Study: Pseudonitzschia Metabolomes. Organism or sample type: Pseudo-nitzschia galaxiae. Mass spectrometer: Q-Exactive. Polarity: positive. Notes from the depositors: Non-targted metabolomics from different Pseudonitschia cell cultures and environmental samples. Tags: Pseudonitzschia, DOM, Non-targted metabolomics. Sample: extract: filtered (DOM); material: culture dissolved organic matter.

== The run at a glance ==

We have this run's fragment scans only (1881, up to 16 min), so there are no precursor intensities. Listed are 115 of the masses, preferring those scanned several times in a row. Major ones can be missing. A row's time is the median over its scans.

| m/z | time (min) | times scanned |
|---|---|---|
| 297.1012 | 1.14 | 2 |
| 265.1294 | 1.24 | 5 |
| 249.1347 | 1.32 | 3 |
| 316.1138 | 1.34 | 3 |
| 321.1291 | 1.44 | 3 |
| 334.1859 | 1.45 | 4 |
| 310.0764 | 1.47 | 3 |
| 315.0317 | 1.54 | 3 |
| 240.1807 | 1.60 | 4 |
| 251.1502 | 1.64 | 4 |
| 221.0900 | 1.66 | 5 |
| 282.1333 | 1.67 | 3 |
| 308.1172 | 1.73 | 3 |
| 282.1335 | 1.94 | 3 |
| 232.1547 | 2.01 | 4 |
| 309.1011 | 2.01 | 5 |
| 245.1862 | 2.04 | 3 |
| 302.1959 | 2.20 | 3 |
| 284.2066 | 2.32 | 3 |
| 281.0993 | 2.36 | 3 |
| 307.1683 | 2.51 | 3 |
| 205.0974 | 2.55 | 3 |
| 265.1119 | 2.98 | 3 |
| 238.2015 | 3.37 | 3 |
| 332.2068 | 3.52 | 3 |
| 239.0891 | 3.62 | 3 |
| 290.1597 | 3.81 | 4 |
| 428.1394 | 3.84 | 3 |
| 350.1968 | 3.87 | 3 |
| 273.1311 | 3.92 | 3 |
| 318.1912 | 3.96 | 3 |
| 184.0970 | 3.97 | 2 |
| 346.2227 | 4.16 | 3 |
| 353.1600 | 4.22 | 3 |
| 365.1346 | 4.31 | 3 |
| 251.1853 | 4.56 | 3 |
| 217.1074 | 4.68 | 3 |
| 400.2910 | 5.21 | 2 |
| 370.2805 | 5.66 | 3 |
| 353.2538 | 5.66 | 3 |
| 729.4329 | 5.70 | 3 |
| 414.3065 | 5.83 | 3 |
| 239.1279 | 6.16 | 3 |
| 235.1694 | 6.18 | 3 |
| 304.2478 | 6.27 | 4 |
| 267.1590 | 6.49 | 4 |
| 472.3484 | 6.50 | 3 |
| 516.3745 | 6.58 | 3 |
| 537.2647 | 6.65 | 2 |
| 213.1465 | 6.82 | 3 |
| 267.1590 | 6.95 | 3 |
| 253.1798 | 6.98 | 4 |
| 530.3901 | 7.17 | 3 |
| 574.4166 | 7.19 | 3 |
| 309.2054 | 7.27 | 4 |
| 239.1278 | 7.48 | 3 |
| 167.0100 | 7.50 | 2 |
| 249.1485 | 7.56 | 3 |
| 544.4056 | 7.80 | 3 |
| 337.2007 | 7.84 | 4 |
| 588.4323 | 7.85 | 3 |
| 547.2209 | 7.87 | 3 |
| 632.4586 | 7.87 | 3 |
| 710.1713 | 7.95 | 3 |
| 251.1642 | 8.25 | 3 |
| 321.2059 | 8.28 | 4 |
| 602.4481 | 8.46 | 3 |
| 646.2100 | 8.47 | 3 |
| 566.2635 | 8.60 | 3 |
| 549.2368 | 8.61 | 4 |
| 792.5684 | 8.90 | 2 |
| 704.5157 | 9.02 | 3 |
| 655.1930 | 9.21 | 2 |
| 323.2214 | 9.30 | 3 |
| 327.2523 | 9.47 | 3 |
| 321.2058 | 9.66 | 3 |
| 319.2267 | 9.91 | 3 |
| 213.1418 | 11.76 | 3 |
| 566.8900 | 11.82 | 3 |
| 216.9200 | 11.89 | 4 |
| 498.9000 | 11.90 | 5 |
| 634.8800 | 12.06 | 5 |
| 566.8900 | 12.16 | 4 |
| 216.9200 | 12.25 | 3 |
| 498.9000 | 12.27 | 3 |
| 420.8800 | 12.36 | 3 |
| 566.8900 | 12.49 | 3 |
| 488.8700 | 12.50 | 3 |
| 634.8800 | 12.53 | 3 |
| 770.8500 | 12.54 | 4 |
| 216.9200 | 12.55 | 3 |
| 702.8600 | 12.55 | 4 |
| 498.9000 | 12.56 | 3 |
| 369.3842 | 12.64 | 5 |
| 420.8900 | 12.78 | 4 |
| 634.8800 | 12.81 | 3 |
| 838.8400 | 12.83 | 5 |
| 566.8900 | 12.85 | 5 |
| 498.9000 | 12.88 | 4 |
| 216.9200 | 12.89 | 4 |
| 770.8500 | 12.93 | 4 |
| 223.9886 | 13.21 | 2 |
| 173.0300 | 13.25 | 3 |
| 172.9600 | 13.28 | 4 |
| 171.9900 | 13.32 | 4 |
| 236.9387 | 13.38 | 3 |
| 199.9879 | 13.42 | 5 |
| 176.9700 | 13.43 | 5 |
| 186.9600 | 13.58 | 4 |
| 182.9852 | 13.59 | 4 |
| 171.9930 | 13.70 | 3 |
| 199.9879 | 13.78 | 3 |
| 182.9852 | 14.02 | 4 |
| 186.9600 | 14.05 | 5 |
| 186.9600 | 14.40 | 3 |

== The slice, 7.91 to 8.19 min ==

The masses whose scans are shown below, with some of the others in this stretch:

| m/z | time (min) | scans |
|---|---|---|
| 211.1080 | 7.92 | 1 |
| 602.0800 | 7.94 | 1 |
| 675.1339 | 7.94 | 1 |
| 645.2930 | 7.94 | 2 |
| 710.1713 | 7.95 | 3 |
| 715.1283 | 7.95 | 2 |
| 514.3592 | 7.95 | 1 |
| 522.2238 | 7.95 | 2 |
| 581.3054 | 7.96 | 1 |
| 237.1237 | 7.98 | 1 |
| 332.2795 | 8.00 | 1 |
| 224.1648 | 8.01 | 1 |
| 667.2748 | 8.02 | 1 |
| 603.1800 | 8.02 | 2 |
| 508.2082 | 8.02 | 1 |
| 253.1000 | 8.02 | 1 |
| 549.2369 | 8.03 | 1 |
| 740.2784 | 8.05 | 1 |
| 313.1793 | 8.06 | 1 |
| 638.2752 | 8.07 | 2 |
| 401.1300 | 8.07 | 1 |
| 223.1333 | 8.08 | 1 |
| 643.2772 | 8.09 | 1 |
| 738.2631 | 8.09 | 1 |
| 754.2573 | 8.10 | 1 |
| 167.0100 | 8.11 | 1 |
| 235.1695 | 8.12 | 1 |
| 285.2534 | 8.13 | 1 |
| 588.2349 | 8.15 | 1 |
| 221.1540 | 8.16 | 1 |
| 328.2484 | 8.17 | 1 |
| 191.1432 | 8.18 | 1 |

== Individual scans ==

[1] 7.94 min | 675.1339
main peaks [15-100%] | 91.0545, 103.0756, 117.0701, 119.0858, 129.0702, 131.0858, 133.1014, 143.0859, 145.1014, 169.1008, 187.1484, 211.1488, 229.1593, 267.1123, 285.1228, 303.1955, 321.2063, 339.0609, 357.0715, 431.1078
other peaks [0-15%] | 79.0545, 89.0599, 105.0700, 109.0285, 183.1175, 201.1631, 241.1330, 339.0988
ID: Fragments with one fitting formula: 169.1008 C13H13+, 145.1014 C11H13+, 143.0859 C11H11+, 133.1014 C10H13+, 131.0858 C10H11+, 129.0702 C10H9+, 119.0858 C9H11+, 117.0701 C9H9+, 109.0285 C6H5O2+, 105.0700 C8H9+, 103.0756 C5H11O2+, 91.0545 C7H7+, 89.0599 C4H9O2+, 79.0545 C6H7+. Often a marker: 91.0545 (benzyl or tropylium); isomers are possible. No formula scored well. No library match.

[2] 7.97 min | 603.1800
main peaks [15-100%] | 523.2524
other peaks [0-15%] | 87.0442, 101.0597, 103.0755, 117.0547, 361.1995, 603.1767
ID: Fragments with one fitting formula: 117.0547 C5H9O3+, 101.0597 C5H9O2+, 87.0442 C4H7O2+. No formula scored well. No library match.

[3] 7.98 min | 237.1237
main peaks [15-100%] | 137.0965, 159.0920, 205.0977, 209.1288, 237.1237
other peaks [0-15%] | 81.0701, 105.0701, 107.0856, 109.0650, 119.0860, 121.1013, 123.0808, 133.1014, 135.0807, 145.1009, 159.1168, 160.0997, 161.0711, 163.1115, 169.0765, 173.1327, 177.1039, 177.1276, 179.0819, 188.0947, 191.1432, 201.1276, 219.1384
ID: Likely formula C12H16N2O3 ([M+H]+, ion C12H17N2O3+). (p = 0.87).
Possible structures for C12H16N2O3 [M+H]+ (probability): COCCN(C)c1ccc2c(c1)NC(=O)C2O: 0.07 | 8-methoxy-4-(2-methoxyethyl)-1,3-dihydroquinoxalin-2-one, COCCN1CC(=O)Nc2c(OC)cccc21: 0.03 | none of these: 0.90
Fragment ions: 237.1237: C12H17N2O3+ precursor | 209.1288: C11H17N2O2+ | 205.0977: C11H13N2O2+ | 188.0947: C11H12N2O+• | 179.0819: C9H11N2O2+ | 169.0765: C11H9N2+ | 163.1115: C11H15O+ | 161.0711: C9H9N2O+ | 159.0920: C10H11N2+ | 137.0965: C9H13O+ | 133.1014: C10H13+ | 123.0808: C8H11O+ | 121.1013: C9H13+ | 109.0650: C7H9O+ | 107.0856: C8H11+

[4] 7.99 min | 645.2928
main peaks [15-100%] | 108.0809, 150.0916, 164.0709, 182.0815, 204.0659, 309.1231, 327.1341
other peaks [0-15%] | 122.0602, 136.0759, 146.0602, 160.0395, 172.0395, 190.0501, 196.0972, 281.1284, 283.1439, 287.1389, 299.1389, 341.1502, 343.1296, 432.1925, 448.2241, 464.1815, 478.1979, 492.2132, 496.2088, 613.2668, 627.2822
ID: Likely formula C35H40N4O8 ([M+H]+, ion C35H41N4O8+). (p = 0.98). Class: Tetrapyrroles and derivatives.
Possible structures for C35H40N4O8 [M+H]+ (probability): CCc1c(Cc2[nH]c3c(c2C)C(=O)C(C(=O)OC)C3c2[nH]c(CC3NC(=O)C(C4CO4)=C3C)c(C)c2CCC(=O)O)[nH]c(C=O)c1C (in silico): 0.13 | C=CC1=C(C)C(Cc2[nH]c(C3c4[nH]c(Cc5[nH]c(C=O)c(C)c5CCO)c(C)c4C(=O)C3C(=O)OC)c(CCC(=O)O)c2C)NC1=O: 0.09 | none of these: 0.78
Fragment ions: 613.2668: C34H37N4O7+ | 496.2088: C26H30N3O7+ | 492.2132: C27H30N3O6+ | 478.1979: C26H28N3O6+ | 464.1815: C25H26N3O6+ | 343.1296: C18H19N2O5+ | 341.1502: C19H21N2O4+ | 327.1341: C18H19N2O4+ | 309.1231: C18H17N2O3+ | 299.1389: C17H19N2O3+ | 287.1389: C16H19N2O3+ | 283.1439: C17H19N2O2+ | 281.1284: C17H17N2O2+ | 204.0659: C11H10NO3+ | 196.0972: C10H14NO3+ | 190.0501: C10H8NO3+ | 182.0815: C9H12NO3+ | 172.0395: C10H6NO2+ | 164.0709: C9H10NO2+ | 160.0395: C9H6NO2+ | 150.0916: C9H12NO+ | 146.0602: C9H8NO+ | 136.0759: C8H10NO+ | 122.0602: C7H8NO+ | 108.0809: C7H10N+

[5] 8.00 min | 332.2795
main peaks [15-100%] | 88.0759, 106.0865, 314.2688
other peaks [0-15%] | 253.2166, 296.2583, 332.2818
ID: Likely formula C18H37NO4 ([M+H]+, ion C18H38NO4+). (p = 0.99). Class: Fatty Acyls.
Possible structures for C18H37NO4 [M+H]+ (probability): O=C(CCCCCCCCCCCCCO)N(CCO)CCO (in silico): 0.07 | CCCCCCC(O)CCCCCCC(=O)N(CCO)CCO (in silico): 0.03 | none of these: 0.90
Fragment ions: 332.2818: C18H38NO4+ precursor | 314.2688: C18H36NO3+ | 253.2166: C16H29O2+ | 106.0865: C4H12NO2+ | 88.0759: C4H10NO+

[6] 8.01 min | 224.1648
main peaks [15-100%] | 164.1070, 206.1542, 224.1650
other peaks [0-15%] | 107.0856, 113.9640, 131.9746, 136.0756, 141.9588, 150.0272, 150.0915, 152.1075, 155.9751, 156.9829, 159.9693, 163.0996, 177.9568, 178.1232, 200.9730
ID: Likely formula C13H21NO2 ([M+H]+, ion C13H22NO2+). (p = 0.86).
Fragment ions: 224.1650: C13H22NO2+ precursor | 206.1542: C13H20NO+ | 178.1232: C11H16NO+ | 164.1070: C10H14NO+ | 152.1075: C9H14NO+ | 107.0856: C8H11+

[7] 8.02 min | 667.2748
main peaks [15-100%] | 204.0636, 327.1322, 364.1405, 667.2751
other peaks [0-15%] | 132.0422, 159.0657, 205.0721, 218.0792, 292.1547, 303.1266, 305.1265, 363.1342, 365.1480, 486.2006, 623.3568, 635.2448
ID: Comes out with scan 4, and the two masses fit one molecule, C35H40N4O8, as [M+H]+ there and [M+Na]+ here. The ion is then C35H40N4NaO8+.
Fragment ions: 667.2751: C35H40N4NaO8+ precursor | 486.2006: C26H29N3NaO5+ | 364.1405: C18H22NO7+ | 327.1322: C16H20N2NaO4+ | 205.0721: C9H9N4O2+ | 204.0636: C9H11NNaO3+ | 159.0657: C7H11O4+ | 132.0422: C6H7NNaO+

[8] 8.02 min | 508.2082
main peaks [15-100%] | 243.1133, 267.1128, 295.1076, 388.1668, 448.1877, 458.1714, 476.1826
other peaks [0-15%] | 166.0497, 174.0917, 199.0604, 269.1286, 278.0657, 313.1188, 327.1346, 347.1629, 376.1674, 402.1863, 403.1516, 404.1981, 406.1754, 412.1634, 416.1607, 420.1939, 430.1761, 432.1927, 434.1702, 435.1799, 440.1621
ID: Likely formula C27H29N3O7 ([M+H]+, ion C27H30N3O7+). (p = 0.92).
Fragment ions: 476.1826: C26H26N3O6+ | 458.1714: C26H24N3O5+ | 448.1877: C25H26N3O5+ | 440.1621: C26H22N3O4+ | 435.1799: C26H27O6+ | 434.1702: C24H24N3O5+ | 430.1761: C25H24N3O4+ | 416.1607: C24H22N3O4+ | 406.1754: C23H24N3O4+ | 404.1981: C24H26N3O3+ | 403.1516: C20H23N2O7+ | 388.1668: C23H22N3O3+ | 327.1346: C18H19N2O4+ | 313.1188: C17H17N2O4+ | 295.1076: C17H15N2O3+ | 269.1286: C16H17N2O2+ | 267.1128: C16H15N2O2+ | 243.1133: C14H15N2O2+ | 199.0604: C9H11O5+ | 174.0917: C11H12NO+ | 166.0497: C8H8NO3+

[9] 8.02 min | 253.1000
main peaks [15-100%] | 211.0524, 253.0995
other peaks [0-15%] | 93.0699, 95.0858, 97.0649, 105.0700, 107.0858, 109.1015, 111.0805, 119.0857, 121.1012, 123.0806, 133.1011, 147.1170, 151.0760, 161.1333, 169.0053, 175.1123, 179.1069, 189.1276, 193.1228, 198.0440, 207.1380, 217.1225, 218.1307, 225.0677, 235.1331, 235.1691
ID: Likely metal adduct ion. (p = 0.56)

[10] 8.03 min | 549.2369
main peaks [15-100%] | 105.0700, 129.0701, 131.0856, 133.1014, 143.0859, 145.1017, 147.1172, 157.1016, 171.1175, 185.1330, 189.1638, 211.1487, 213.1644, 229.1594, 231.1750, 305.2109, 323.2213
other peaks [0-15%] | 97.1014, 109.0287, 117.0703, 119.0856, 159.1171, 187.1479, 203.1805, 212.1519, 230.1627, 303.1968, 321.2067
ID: A weak lead: SQMG 16:4, C25H40O11S, [M+H]+. (p = 0.66).
Fragment ions: 323.2213: C19H31O4+ | 321.2067: C19H29O4+ | 305.2109: C19H29O3+ | 303.1968: C19H27O3+ | 231.1750: C16H23O+ | 229.1594: C16H21O+ | 213.1644: C16H21+ | 211.1487: C16H19+ | 203.1805: C15H23+ | 189.1638: C14H21+ | 187.1479: C14H19+ | 185.1330: C14H17+ | 171.1175: C13H15+ | 159.1171: C12H15+ | 157.1016: C12H13+ | 147.1172: C11H15+ | 145.1017: C11H13+ | 143.0859: C11H11+ | 133.1014: C10H13+ | 131.0856: C10H11+ | 129.0701: C10H9+ | 119.0856: C9H11+ | 117.0703: C9H9+ | 109.0287: C6H5O2+ | 105.0700: C8H9+ | 97.1014: C7H13+

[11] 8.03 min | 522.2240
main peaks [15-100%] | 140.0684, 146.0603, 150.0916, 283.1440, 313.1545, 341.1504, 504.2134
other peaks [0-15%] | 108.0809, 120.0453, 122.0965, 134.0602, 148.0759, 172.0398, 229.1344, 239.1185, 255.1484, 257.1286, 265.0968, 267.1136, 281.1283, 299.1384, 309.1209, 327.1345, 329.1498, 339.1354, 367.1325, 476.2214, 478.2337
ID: Likely formula C28H31N3O7 ([M+H]+, ion C28H32N3O7+). (p = 0.95). Class: Tetrapyrroles and derivatives.
Fragment ions: 504.2134: C28H30N3O6+ | 478.2337: C27H32N3O5+ | 367.1325: C25H19O3+ | 341.1504: C19H21N2O4+ | 339.1354: C19H19N2O4+ | 329.1498: C18H21N2O4+ | 327.1345: C18H19N2O4+ | 313.1545: C18H21N2O3+ | 283.1440: C17H19N2O2+ | 281.1283: C17H17N2O2+ | 267.1136: C16H15N2O2+ | 265.0968: C16H13N2O2+ | 257.1286: C15H17N2O2+ | 239.1185: C15H15N2O+ | 150.0916: C9H12NO+ | 148.0759: C9H10NO+ | 146.0603: C9H8NO+ | 134.0602: C8H8NO+ | 122.0965: C8H12N+ | 120.0453: C7H6NO+ | 108.0809: C7H10N+

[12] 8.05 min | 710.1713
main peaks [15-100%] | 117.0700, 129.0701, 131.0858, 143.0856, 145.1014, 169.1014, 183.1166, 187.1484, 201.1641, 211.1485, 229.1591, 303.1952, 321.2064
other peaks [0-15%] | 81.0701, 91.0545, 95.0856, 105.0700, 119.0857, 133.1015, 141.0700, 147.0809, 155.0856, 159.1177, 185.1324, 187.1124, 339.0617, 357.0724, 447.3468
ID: Candidate ion formulas, none certain: C34H32NO16+ 0.73. The first would be C34H28O16 as [M+NH4]+. Assuming C34H32NO16+: peaks explained: 229.1591 C16H21O+, 211.1485 C16H19+, 201.1641 C15H21+, 187.1484 C14H19+, 187.1124 C13H15O+, 185.1324 C14H17+, 183.1166 C14H15+, 169.1014 C13H13+, 159.1177 C12H15+, 155.0856 C12H11+, 147.0809 C10H11O+, 145.1014 C11H13+, 143.0856 C11H11+, 141.0700 C11H9+, 133.1015 C10H13+, 131.0858 C10H11+, 129.0701 C10H9+, 119.0857 C9H11+, 117.0700 C9H9+, 105.0700 C8H9+, 95.0856 C7H11+, 91.0545 C7H7+, 81.0701 C6H9+. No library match.

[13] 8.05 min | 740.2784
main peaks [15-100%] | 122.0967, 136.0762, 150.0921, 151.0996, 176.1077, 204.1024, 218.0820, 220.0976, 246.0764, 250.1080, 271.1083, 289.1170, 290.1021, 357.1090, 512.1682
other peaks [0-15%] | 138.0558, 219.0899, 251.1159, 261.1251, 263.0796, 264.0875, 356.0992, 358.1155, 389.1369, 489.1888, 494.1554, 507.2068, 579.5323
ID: Fragments with one fitting formula: 136.0762 C8H10NO+, 122.0967 C8H12N+. Often a marker: 136.0762 (tyrosine immonium); isomers are possible. No formula scored well. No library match.

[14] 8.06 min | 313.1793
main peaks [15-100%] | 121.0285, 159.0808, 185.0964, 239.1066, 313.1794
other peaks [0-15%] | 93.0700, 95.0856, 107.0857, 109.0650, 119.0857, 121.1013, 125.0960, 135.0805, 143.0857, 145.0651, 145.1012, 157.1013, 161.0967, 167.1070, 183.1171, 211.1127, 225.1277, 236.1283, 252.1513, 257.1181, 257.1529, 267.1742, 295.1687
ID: Ion formula C20H25O3+; adduct and structure open. (p = 0.99).
Fragment ions: 313.1794: C20H25O3+ precursor | 295.1687: C20H23O2+ | 267.1742: C19H23O+ | 257.1529: C17H21O2+ | 257.1181: C16H17O3+ | 239.1066: C16H15O2+ | 225.1277: C16H17O+ | 211.1127: C15H15O+ | 185.0964: C13H13O+ | 183.1171: C14H15+ | 167.1070: C10H15O2+ | 161.0967: C11H13O+ | 159.0808: C11H11O+ | 157.1013: C12H13+ | 145.1012: C11H13+ | 145.0651: C10H9O+ | 143.0857: C11H11+ | 135.0805: C9H11O+ | 125.0960: C8H13O+ | 121.1013: C9H13+ | 121.0285: C7H5O2+ | 119.0857: C9H11+ | 109.0650: C7H9O+ | 107.0857: C8H11+ | 95.0856: C7H11+ | 93.0700: C7H9+

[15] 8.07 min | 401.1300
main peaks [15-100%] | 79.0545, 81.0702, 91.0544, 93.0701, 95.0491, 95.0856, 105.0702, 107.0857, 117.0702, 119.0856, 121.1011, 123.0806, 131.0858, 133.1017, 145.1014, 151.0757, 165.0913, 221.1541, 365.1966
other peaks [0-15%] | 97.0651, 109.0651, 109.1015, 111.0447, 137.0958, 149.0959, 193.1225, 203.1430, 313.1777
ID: Fragments with one fitting formula: 165.0913 C10H13O2+, 151.0757 C9H11O2+, 149.0959 C10H13O+, 145.1014 C11H13+, 133.1017 C10H13+, 131.0858 C10H11+, 123.0806 C8H11O+, 121.1011 C9H13+, 119.0856 C9H11+, 117.0702 C9H9+, 111.0447 C6H7O2+, 109.1015 C8H13+, 109.0651 C7H9O+, 107.0857 C8H11+, 105.0702 C8H9+, 97.0651 C6H9O+, 95.0856 C7H11+, 95.0491 C6H7O+, 93.0701 C7H9+, 91.0544 C7H7+, 81.0702 C6H9+, 79.0545 C6H7+. Often a marker: 91.0544 (benzyl or tropylium); isomers are possible. Candidate ion formulas, none certain: C15H21N4O9+ 0.35; C26H22ClO2+ 0.10. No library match.

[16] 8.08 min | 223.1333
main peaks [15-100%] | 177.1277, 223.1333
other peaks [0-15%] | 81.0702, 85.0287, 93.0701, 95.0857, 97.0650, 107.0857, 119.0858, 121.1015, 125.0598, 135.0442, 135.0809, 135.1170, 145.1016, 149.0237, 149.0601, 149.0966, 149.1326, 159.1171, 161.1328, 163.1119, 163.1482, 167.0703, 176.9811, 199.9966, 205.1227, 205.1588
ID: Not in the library, but it fragments like Terrecyclic Acid (C=C1C(=O)CC2C3CCC(C(=O)O)C12CC3(C)C) offset by -26.0157 = -C2H2. 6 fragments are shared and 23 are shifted. Formula C13H18O3, [M+H]+. The link is tentative.
Fragment ions: 223.1333: C13H19O3+ precursor | 205.1227: C13H17O2+ | 177.1277: C12H17O+ | 167.0703: C9H11O3+ | 163.1119: C11H15O+ | 161.1328: C12H17+ | 159.1171: C12H15+ | 149.1326: C11H17+ | 149.0966: C10H13O+ | 149.0601: C9H9O2+ | 145.1016: C11H13+ | 135.1170: C10H15+ | 135.0809: C9H11O+ | 125.0598: C7H9O2+ | 121.1015: C9H13+ | 119.0858: C9H11+ | 107.0857: C8H11+ | 97.0650: C6H9O+ | 95.0857: C7H11+ | 93.0701: C7H9+ | 81.0702: C6H9+

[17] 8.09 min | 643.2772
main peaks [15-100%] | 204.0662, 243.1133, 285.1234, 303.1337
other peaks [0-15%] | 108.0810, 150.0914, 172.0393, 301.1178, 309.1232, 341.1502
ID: Best ion formula, uncertain: C35H39N4O8+. (p = 0.84). Class: Tetrapyrroles and derivatives.
Fragment ions: 309.1232: C18H17N2O3+ | 303.1337: C16H19N2O4+ | 285.1234: C16H17N2O3+ | 243.1133: C14H15N2O2+ | 204.0662: C11H10NO3+ | 172.0393: C10H6NO2+ | 150.0914: C9H12NO+ | 108.0810: C7H10N+

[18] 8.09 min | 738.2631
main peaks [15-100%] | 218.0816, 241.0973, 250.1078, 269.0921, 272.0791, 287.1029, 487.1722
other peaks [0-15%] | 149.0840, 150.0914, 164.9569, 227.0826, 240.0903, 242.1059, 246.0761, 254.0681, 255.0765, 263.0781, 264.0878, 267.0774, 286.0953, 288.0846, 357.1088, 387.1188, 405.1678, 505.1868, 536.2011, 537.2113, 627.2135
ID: Candidate ion formulas, none certain: C38H41N3NaO11+ 0.46. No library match.

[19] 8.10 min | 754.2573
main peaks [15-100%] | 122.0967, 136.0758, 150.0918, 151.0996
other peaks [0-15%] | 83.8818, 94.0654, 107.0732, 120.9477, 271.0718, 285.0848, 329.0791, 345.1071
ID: Fragments with one fitting formula: 150.0918 C9H12NO+, 136.0758 C8H10NO+, 122.0967 C8H12N+. Often a marker: 136.0758 (tyrosine immonium); isomers are possible. No formula scored well. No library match.

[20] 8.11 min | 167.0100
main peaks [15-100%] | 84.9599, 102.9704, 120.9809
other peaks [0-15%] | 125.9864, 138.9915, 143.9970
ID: Likely calcium adduct ion: CaC3H8N2O2Na+. (p = 0.86)

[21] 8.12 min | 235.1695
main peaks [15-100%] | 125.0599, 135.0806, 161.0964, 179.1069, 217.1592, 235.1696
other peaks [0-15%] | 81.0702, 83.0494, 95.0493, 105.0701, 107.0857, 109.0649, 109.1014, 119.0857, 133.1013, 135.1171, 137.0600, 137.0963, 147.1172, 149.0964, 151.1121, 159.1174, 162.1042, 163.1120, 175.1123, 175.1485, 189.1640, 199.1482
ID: Likely formula C15H22O2 ([M+H]+, ion C15H23O2+). (p = 0.84).
Fragment ions: 235.1696: C15H23O2+ precursor | 217.1592: C15H21O+ | 189.1640: C14H21+ | 179.1069: C11H15O2+ | 175.1485: C13H19+ | 163.1120: C11H15O+ | 161.0964: C11H13O+ | 159.1174: C12H15+ | 151.1121: C10H15O+ | 149.0964: C10H13O+ | 147.1172: C11H15+ | 137.0963: C9H13O+ | 137.0600: C8H9O2+ | 135.0806: C9H11O+ | 133.1013: C10H13+ | 125.0599: C7H9O2+ | 119.0857: C9H11+ | 109.1014: C8H13+ | 109.0649: C7H9O+ | 107.0857: C8H11+ | 105.0701: C8H9+ | 95.0493: C6H7O+ | 83.0494: C5H7O+ | 81.0702: C6H9+

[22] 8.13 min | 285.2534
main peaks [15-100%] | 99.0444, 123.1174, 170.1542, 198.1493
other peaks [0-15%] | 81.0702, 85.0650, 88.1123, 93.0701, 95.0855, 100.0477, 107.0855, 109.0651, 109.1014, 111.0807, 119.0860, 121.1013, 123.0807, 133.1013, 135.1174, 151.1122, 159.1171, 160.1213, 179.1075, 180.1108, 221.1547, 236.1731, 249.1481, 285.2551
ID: Likely formula C16H32N2O2 ([M+H]+, ion C16H33N2O2+). A better scan would help confirm this. (p = 0.87).
Possible structures for C16H32N2O2 [M+H]+ (probability): N,N'-dipentylhexanediamide, CCCCCNC(=O)CCCCC(=O)NCCCCC: 0.47 | N,N'-bis(3-methylbutyl)hexanediamide, CC(C)CCNC(=O)CCCCC(=O)NCCC(C)C: 0.05 | none of these: 0.48
Fragment ions: 285.2551: C16H33N2O2+ precursor | 198.1493: C11H20NO2+ | 170.1542: C10H20NO+ | 151.1122: C10H15O+ | 133.1013: C10H13+ | 123.1174: C9H15+ | 119.0860: C9H11+ | 111.0807: C7H11O+ | 109.1014: C8H13+ | 109.0651: C7H9O+ | 107.0855: C8H11+ | 99.0444: C5H7O2+ | 95.0855: C7H11+ | 88.1123: C5H14N+ | 85.0650: C5H9O+ | 81.0702: C6H9+

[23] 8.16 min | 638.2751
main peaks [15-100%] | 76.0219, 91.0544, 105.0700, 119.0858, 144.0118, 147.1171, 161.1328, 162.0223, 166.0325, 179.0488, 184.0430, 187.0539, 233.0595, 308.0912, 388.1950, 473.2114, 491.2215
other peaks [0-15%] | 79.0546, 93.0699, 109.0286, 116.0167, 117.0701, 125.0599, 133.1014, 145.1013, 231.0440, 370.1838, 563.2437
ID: Likely formula C30H43N3O10S ([M+H]+, ion C30H44N3O10S+). (p = 0.87). Class: Carboxylic acids and derivatives.
Fragment ions: 563.2437: C28H39N2O8S+ | 491.2215: C25H35N2O6S+ | 473.2114: C25H33N2O5S+ | 388.1950: C22H30NO3S+ | 184.0430: C8H10NO2S+ | 166.0325: C8H8NOS+ | 162.0223: C5H8NO3S+ | 161.1328: C12H17+ | 147.1171: C11H15+ | 145.1013: C11H13+ | 144.0118: C5H6NO2S+ | 133.1014: C10H13+ | 125.0599: C7H9O2+ | 119.0858: C9H11+ | 117.0701: C9H9+ | 116.0167: C4H6NOS+ | 109.0286: C6H5O2+ | 105.0700: C8H9+ | 93.0699: C7H9+ | 91.0544: C7H7+ | 79.0546: C6H7+ | 76.0219: C2H6NS+

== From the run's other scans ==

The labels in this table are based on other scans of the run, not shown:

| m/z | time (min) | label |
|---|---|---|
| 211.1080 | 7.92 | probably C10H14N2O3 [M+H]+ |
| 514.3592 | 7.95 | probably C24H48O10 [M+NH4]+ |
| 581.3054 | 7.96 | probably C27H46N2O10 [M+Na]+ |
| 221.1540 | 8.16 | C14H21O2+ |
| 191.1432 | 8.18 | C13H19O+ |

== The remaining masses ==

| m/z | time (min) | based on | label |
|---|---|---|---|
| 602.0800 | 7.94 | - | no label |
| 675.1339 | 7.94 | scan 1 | no label |
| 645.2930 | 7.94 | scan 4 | probably C35H40N4O8 [M+H]+ |
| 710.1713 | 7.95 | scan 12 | no label |
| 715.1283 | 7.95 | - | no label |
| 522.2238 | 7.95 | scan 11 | probably C28H31N3O7 [M+H]+ |
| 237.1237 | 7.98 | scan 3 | probably C12H16N2O3 [M+H]+ |
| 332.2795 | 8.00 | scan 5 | probably C18H37NO4 [M+H]+ |
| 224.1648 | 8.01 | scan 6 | probably C13H21NO2 [M+H]+ |
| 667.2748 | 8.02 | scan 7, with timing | probably [M+Na]+ of the molecule that gives 645.2930 (C35H40N4O8) |
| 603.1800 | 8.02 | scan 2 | no label |
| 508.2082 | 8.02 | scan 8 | probably C27H29N3O7 [M+H]+ |
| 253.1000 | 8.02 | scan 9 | probably a metal adduct ion |
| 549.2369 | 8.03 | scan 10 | tentatively SQMG 16:4, C25H40O11S [M+H]+ |
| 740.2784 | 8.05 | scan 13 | no label |
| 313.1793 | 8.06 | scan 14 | C20H25O3+ |
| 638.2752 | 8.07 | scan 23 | probably C30H43N3O10S [M+H]+ |
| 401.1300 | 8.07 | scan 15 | no label |
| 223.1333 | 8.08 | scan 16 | probably C13H18O3 [M+H]+ |
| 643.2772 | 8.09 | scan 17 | tentatively C35H39N4O8+ |
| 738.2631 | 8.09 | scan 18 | no label |
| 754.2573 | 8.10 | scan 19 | no label |
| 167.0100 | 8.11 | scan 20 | probably a calcium adduct ion |
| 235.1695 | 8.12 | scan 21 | probably C15H22O2 [M+H]+ |
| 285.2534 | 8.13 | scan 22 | probably C16H32N2O2 [M+H]+ |
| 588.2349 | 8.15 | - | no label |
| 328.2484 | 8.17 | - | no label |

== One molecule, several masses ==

- At 7.94 min, 2 masses probably come from one molecule, C35H40N4O8: 645.2930 [M+H]+ and 667.2748 [M+Na]+.